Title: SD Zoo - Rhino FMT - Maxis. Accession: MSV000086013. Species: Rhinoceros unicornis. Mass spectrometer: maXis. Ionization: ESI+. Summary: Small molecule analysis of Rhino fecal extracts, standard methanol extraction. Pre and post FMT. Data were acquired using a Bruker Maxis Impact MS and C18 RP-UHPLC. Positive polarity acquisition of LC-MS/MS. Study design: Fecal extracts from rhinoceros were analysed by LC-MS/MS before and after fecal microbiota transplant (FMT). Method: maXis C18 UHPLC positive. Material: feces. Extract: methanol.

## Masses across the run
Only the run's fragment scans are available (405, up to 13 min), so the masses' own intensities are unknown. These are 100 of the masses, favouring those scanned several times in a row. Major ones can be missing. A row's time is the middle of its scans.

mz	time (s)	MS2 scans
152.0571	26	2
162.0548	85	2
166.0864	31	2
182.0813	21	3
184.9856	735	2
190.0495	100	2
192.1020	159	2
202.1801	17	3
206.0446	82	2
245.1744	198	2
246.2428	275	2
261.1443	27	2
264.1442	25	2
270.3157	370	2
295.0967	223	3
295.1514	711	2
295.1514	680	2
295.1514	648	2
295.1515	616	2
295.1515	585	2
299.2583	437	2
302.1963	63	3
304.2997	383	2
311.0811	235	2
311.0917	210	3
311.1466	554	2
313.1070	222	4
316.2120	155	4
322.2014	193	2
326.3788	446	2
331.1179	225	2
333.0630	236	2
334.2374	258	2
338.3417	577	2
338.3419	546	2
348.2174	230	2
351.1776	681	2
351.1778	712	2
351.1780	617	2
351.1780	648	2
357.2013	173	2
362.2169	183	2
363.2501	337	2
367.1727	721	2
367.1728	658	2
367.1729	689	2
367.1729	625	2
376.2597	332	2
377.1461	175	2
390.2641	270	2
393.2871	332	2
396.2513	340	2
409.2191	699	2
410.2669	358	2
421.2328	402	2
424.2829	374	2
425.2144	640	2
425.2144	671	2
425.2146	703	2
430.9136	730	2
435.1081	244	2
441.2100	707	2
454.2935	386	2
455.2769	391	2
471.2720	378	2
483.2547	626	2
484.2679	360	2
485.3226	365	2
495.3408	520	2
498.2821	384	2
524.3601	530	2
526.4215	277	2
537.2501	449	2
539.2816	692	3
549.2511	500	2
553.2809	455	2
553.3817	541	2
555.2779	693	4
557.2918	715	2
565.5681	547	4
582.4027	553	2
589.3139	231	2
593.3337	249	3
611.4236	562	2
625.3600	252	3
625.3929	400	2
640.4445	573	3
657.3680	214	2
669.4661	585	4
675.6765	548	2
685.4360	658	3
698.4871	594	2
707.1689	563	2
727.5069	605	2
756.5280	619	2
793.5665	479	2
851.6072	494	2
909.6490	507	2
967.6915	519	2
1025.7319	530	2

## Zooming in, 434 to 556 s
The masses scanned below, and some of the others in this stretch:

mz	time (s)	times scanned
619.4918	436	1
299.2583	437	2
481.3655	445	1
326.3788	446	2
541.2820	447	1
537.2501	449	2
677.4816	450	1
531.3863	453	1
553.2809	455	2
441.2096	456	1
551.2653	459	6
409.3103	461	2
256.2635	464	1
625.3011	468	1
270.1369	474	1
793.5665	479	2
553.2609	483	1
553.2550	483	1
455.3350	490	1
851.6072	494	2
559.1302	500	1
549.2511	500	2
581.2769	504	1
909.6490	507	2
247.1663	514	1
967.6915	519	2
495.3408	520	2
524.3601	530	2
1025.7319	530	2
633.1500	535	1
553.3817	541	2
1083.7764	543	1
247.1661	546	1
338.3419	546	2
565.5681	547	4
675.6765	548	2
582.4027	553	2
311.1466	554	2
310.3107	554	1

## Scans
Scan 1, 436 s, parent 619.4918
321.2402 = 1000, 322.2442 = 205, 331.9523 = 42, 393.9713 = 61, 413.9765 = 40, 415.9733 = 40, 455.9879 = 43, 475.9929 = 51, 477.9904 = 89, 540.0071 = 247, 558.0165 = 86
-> Ion formula C36H68NaO6+; adduct and structure open.
Fragment ions: m/z 321.2402 C18H34NaO3+

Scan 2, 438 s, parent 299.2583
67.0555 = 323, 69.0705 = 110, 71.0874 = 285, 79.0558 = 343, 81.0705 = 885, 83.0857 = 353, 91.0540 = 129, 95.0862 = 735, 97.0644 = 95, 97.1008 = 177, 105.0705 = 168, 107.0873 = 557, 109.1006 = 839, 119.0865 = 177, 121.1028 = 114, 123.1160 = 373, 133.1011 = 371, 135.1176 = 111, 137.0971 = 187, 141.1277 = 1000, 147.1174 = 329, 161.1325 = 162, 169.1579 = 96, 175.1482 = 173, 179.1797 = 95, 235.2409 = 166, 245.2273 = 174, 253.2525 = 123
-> [M+H]+ of C18H34O3; best candidate, uncertain: 10-Oxooctadecanoic acid, CCCCCCCCC(=O)CCCCCCCCC(=O)O. Likely class: Fatty Acyls.
Candidates for C18H34O3 [M+H]+, with the chance of each: 10-Oxooctadecanoic acid, CCCCCCCCC(=O)CCCCCCCCC(=O)O 64% | something else 36%
Fragment ions: m/z 253.2525 C17H33O+ (loss of CH2O2) | m/z 245.2273 C18H29+ (loss of 3 H2O) | m/z 179.1797 C13H23+ | m/z 161.1325 C12H17+ | m/z 147.1174 C11H15+ | m/z 141.1277 C9H17O+ | m/z 137.0971 C9H13O+ | m/z 135.1176 C10H15+ | m/z 133.1011 C10H13+ | m/z 119.0865 C9H11+ | m/z 109.1006 C8H13+ | m/z 105.0705 C8H9+ | m/z 97.1008 C7H13+ | m/z 97.0644 C6H9O+ | m/z 95.0862 C7H11+ | m/z 91.0540 C7H7+ | m/z 83.0857 C6H11+ | m/z 81.0705 C6H9+ | m/z 69.0705 C5H9+

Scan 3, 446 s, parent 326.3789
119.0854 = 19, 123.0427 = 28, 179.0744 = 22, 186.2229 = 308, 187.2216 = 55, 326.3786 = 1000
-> Didecyl-dimethylammonium, CCCCCCCCCC[N+](C)(C)CCCCCCCCCC or a close isomer (C22H48N, [M]+).
Fragment ions: m/z 326.3786 C22H48N+ precursor | m/z 186.2229 C12H28N+

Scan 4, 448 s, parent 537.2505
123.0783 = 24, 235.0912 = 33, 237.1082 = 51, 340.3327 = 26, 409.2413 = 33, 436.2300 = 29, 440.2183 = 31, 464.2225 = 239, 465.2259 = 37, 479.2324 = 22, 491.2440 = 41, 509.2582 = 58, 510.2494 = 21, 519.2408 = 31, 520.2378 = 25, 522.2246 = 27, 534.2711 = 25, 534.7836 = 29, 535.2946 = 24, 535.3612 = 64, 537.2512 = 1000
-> Ion C32H33N4O4+, likely [M+H]+ of C32H32N4O4; structure open. A better scan would help confirm this.
Candidates for C32H32N4O4 [M+H]+, with the chance of each: C=Cc1c(C)c2cc3nc(cc4[nH]c(cc5nc(cc1[nH]2)C(C)=C5CC)c(C)c4C(=O)O)C(CCC(=O)O)=C3C 8% | CCC1=C(C)C2=CC3=NC(=CC4=NC(=CC5=NC(=CC1=N2)C(C)=C5)C(C)=C4CCC(=O)O)C(CCC(=O)O)=C3C 4% | something else 88%
Fragment ions: m/z 537.2512 C32H33N4O4+ precursor | m/z 522.2246 C31H30N4O4+• | m/z 519.2408 C32H31N4O3+ (loss of H2O) | m/z 509.2582 C31H33N4O3+ (loss of CO) | m/z 491.2440 C31H31N4O2+ (loss of CH2O2) | m/z 479.2324 C31H31N2O3+ (loss of CH2N2O) | m/z 464.2225 C31H30NO3+ (loss of CH3N3O) | m/z 436.2300 C30H30NO2+

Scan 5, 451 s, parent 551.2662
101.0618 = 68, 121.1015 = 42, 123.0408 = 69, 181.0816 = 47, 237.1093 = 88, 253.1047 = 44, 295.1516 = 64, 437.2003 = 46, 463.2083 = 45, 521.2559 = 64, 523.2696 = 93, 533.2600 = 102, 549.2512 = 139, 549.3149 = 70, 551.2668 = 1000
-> Tentative composition C33H35N4O4+. A better scan would help confirm this.

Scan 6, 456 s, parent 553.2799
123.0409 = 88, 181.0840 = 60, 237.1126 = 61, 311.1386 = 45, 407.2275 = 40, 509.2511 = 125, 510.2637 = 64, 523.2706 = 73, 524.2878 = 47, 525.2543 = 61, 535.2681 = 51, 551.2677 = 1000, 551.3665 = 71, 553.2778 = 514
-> Tentative composition C30H42NaO8+. A better scan would help confirm this. Some main peaks are unassigned, so the spectrum may be mixed.

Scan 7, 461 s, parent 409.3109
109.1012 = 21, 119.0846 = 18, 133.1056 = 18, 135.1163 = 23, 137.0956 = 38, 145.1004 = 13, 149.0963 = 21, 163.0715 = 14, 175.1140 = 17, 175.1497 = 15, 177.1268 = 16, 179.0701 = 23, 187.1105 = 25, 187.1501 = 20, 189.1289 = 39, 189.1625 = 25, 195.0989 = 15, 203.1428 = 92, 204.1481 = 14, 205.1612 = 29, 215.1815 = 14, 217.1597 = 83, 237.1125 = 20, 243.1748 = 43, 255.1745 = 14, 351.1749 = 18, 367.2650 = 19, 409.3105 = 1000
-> Ion C28H41O2+, likely [M+H]+ of C28H40O2; structure open.

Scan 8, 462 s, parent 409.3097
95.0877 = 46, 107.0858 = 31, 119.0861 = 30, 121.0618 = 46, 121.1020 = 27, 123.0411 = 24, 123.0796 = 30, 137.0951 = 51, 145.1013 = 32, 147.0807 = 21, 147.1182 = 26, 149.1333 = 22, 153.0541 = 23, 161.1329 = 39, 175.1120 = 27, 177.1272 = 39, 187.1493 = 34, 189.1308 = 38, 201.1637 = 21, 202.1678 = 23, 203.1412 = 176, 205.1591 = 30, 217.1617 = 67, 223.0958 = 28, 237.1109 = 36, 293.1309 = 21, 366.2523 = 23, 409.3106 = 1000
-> Ion formula C28H41O2+; adduct and structure open. A better scan would help confirm this.

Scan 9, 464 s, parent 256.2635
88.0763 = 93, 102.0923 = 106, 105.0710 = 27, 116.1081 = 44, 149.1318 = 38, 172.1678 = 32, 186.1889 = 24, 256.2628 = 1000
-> Ion C16H34NO+, likely [M+H]+ of C16H33NO; structure open. Likely class: Fatty Acyls.
Candidates for C16H33NO [M+H]+, with the chance of each: Palmitamide, CCCCCCCCCCCCCCCC(N)=O 10% | N-methylpentadecanamide, CCCCCCCCCCCCCCC(=O)NC 6% | something else 84%
Fragment ions: m/z 256.2628 C16H34NO+ precursor | m/z 116.1081 C6H14NO+ | m/z 102.0923 C5H12NO+ | m/z 88.0763 C4H10NO+

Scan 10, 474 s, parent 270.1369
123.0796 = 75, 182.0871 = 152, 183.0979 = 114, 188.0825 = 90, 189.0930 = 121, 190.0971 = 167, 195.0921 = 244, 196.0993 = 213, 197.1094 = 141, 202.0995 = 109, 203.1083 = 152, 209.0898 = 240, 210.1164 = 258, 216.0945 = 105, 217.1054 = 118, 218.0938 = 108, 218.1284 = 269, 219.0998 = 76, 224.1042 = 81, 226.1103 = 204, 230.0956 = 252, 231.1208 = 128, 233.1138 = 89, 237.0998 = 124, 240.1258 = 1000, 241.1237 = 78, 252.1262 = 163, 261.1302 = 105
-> Precursor loses H2O to 252.1262, CH2O to 240.1258, C2H4O2 to 210.1164. No formula scored well. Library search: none.

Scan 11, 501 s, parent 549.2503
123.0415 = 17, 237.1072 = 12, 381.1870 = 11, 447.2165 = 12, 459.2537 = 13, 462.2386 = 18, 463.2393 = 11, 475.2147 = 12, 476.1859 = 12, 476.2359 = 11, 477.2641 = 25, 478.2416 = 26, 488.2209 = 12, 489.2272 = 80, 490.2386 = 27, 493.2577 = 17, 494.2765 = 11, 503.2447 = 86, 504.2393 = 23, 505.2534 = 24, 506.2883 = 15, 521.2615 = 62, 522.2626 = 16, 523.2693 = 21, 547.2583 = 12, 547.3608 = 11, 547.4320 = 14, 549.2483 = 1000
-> Precursor loses CH2O2 to 503.2447. No formula scored well. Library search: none.

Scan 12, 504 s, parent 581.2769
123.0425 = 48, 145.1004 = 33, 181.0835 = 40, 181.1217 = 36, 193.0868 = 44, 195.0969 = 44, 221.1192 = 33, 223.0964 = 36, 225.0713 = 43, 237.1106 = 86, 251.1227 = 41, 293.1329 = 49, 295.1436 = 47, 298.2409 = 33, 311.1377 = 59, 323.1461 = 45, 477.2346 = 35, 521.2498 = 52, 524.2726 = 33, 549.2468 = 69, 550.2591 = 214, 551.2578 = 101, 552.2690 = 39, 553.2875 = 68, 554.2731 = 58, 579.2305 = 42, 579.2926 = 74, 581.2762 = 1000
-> Tentative composition C34H37N4O5+.

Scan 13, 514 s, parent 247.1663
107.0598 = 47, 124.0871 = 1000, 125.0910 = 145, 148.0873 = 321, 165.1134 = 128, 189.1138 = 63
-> Tentative composition C12H19N6+.
Fragment ions: m/z 189.1138 C10H13N4+ (loss of C2H6N2) | m/z 165.1134 C8H13N4+ (loss of C4H6N2) | m/z 148.0873 C8H10N3+ (loss of C4H9N3) | m/z 124.0871 C6H10N3+ | m/z 107.0598 C6H7N2+

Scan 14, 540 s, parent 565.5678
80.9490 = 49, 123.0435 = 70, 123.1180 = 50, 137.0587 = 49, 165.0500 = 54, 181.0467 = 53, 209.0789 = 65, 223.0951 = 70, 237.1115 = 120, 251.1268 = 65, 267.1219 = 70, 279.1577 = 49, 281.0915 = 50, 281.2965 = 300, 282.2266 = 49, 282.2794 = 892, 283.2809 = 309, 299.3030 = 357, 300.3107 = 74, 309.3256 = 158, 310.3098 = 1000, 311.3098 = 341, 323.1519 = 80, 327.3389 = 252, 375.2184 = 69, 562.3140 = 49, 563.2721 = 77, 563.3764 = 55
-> Ion C36H73N2O2+, likely [M+H]+ of C36H72N2O2; structure open. A better scan would help confirm this.
Candidates for C36H72N2O2 [M+H]+, with the chance of each: N-[2-(hexadecanoylamino)ethyl]octadecanamide, CCCCCCCCCCCCCCCCCC(=O)NCCNC(=O)CCCCCCCCCCCCCCC 23% | N-[4-(hexadecanoylamino)butyl]hexadecanamide, CCCCCCCCCCCCCCCC(=O)NCCCCNC(=O)CCCCCCCCCCCCCCC 12% | something else 65%
Fragment ions: m/z 327.3389 C20H43N2O+ | m/z 310.3098 C20H40NO+ | m/z 309.3256 C20H41N2+ | m/z 282.2794 C18H36NO+ | m/z 281.2965 C18H37N2+ | m/z 123.1180 C9H15+ | m/z 123.0435 C7H7O2+

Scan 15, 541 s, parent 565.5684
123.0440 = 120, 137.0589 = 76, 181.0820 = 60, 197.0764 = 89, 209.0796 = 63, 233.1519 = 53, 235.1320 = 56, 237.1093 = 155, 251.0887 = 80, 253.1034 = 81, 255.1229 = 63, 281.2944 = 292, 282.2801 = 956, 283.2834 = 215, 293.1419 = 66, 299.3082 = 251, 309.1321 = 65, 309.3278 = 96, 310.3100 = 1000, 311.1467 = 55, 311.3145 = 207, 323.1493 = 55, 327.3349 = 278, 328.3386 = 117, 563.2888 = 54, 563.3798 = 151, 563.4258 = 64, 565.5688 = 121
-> Ion C36H73N2O2+, likely [M+H]+ of C36H72N2O2; structure open. A better scan would help confirm this.
Candidates for C36H72N2O2 [M+H]+, with the chance of each: N-[2-(hexadecanoylamino)ethyl]octadecanamide, CCCCCCCCCCCCCCCCCC(=O)NCCNC(=O)CCCCCCCCCCCCCCC 23% | N-[4-(hexadecanoylamino)butyl]hexadecanamide, CCCCCCCCCCCCCCCC(=O)NCCCCNC(=O)CCCCCCCCCCCCCCC 12% | something else 65%
Fragment ions: m/z 565.5688 C36H73N2O2+ precursor | m/z 310.3100 C20H40NO+ | m/z 309.3278 C20H41N2+ | m/z 282.2801 C18H36NO+ | m/z 281.2944 C18H37N2+ | m/z 123.0440 C7H7O2+

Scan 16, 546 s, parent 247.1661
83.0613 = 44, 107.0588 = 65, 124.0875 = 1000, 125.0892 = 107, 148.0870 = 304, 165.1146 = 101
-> Tentative composition C12H19N6+.
Fragment ions: m/z 165.1146 C8H13N4+ (loss of C4H6N2) | m/z 148.0870 C8H10N3+ (loss of C4H9N3) | m/z 124.0875 C6H10N3+ | m/z 83.0613 C4H7N2+

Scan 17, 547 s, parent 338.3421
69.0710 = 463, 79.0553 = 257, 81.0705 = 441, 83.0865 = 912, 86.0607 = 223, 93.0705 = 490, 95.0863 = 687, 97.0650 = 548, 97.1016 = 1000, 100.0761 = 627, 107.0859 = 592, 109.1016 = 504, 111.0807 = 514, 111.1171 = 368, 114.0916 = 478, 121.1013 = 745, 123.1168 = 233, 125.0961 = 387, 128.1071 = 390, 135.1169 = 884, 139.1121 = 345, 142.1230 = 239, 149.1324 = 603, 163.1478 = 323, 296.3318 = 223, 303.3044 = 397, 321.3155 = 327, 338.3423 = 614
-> Ion formula C22H44NO+; adduct and structure open.
Fragment ions: m/z 338.3423 C22H44NO+ precursor | m/z 321.3155 C22H41O+ (loss of NH3) | m/z 303.3044 C22H39+ (loss of H2O + NH3) | m/z 296.3318 C20H42N+ (loss of C2H2O) | m/z 163.1478 C12H19+ | m/z 149.1324 C11H17+ | m/z 142.1230 C8H16NO+ | m/z 139.1121 C9H15O+ | m/z 135.1169 C10H15+ | m/z 128.1071 C7H14NO+ | m/z 125.0961 C8H13O+ | m/z 123.1168 C9H15+ | m/z 121.1013 C9H13+ | m/z 114.0916 C6H12NO+ | m/z 111.1171 C8H15+ | m/z 111.0807 C7H11O+ | m/z 109.1016 C8H13+ | m/z 107.0859 C8H11+ | m/z 100.0761 C5H10NO+ | m/z 97.1016 C7H13+ | m/z 97.0650 C6H9O+ | m/z 95.0863 C7H11+ | m/z 93.0705 C7H9+ | m/z 86.0607 C4H8NO+ | m/z 83.0865 C6H11+ | m/z 81.0705 C6H9+ | m/z 79.0553 C6H7+

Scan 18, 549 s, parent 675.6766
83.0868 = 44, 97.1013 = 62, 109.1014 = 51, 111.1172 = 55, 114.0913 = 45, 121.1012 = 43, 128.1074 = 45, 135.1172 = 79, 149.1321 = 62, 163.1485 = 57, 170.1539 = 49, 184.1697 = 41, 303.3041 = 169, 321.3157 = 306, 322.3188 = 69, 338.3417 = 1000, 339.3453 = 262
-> Ion formula C44H87N2O2+; adduct and structure open.
Fragment ions: m/z 338.3417 C22H44NO+ | m/z 321.3157 C22H41O+ | m/z 303.3041 C22H39+ | m/z 184.1697 C11H22NO+ | m/z 170.1539 C10H20NO+ | m/z 163.1485 C12H19+ | m/z 149.1321 C11H17+ | m/z 135.1172 C10H15+ | m/z 128.1074 C7H14NO+ | m/z 121.1012 C9H13+ | m/z 114.0913 C6H12NO+ | m/z 111.1172 C8H15+ | m/z 109.1014 C8H13+ | m/z 97.1013 C7H13+

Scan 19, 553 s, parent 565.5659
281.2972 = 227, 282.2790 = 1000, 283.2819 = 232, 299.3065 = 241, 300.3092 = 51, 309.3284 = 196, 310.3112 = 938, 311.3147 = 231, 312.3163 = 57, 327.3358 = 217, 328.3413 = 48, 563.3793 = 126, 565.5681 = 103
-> [M+H]+ of C36H72N2O2; probably N-[2-(hexadecanoylamino)ethyl]octadecanamide, CCCCCCCCCCCCCCCCCC(=O)NCCNC(=O)CCCCCCCCCCCCCCC or a near isomer.
Fragment ions: m/z 565.5681 C36H73N2O2+ precursor | m/z 327.3358 C20H43N2O+ | m/z 310.3112 C20H40NO+ | m/z 309.3284 C20H41N2+ | m/z 299.3065 C18H39N2O+ | m/z 282.2790 C18H36NO+ | m/z 281.2972 C18H37N2+

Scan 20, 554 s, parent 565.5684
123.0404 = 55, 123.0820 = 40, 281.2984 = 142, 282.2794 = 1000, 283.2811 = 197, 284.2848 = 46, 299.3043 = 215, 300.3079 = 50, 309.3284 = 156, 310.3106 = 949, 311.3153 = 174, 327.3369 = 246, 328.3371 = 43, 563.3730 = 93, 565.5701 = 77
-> Ion C36H73N2O2+, likely [M+H]+ of C36H72N2O2; structure open. A better scan would help confirm this.
Candidates for C36H72N2O2 [M+H]+, with the chance of each: N-[2-(hexadecanoylamino)ethyl]octadecanamide, CCCCCCCCCCCCCCCCCC(=O)NCCNC(=O)CCCCCCCCCCCCCCC 27% | N-[4-(hexadecanoylamino)butyl]hexadecanamide, CCCCCCCCCCCCCCCC(=O)NCCCCNC(=O)CCCCCCCCCCCCCCC 13% | something else 60%
Fragment ions: m/z 565.5701 C36H73N2O2+ precursor | m/z 327.3369 C20H43N2O+ | m/z 310.3106 C20H40NO+ | m/z 309.3284 C20H41N2+ | m/z 282.2794 C18H36NO+

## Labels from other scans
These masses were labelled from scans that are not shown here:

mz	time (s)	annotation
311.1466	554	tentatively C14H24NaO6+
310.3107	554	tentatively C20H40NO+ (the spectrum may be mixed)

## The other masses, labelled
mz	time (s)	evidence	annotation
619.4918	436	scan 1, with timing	probably [2M+Na]+ of the molecule that gives 299.2583 (tentatively 10-Oxooctadecanoic acid)
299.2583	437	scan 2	tentatively 10-Oxooctadecanoic acid, C18H34O3 [M+H]+
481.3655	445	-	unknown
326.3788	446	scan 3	Didecyl-dimethylammonium or an isomer, C22H48N [M]+, usually a lab contaminant
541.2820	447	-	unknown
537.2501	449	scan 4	probably C32H32N4O4 [M+H]+
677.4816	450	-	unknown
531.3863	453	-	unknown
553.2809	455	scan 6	tentatively C30H42NaO8+ (the spectrum may be mixed)
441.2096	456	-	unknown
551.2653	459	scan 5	tentatively C33H35N4O4+
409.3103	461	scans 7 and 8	probably C28H40O2 [M+H]+
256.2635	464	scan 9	probably C16H33NO [M+H]+
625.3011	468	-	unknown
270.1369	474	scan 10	unknown
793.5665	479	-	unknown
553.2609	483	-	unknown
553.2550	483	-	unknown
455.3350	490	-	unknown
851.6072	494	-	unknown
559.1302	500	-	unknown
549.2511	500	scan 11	unknown
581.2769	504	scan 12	tentatively C34H37N4O5+
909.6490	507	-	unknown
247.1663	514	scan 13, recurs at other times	tentatively C12H19N6+ (perhaps background, or a peak's tail)
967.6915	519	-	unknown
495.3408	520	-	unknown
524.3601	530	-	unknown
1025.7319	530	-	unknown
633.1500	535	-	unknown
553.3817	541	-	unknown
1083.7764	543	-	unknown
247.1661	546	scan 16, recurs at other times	tentatively C12H19N6+ (perhaps background, or a peak's tail)
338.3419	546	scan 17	C22H44NO+
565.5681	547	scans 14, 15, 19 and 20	likely N-[2-(hexadecanoylamino)ethyl]octadecanamide or an isomer, C36H72N2O2 [M+H]+, usually a lab contaminant
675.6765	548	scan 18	C44H87N2O2+
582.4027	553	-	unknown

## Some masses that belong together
- At 437 s, 2 masses probably come from one molecule, tentatively 10-Oxooctadecanoic acid (C18H34O3): 299.2583 [M+H]+ and 619.4918 [2M+Na]+.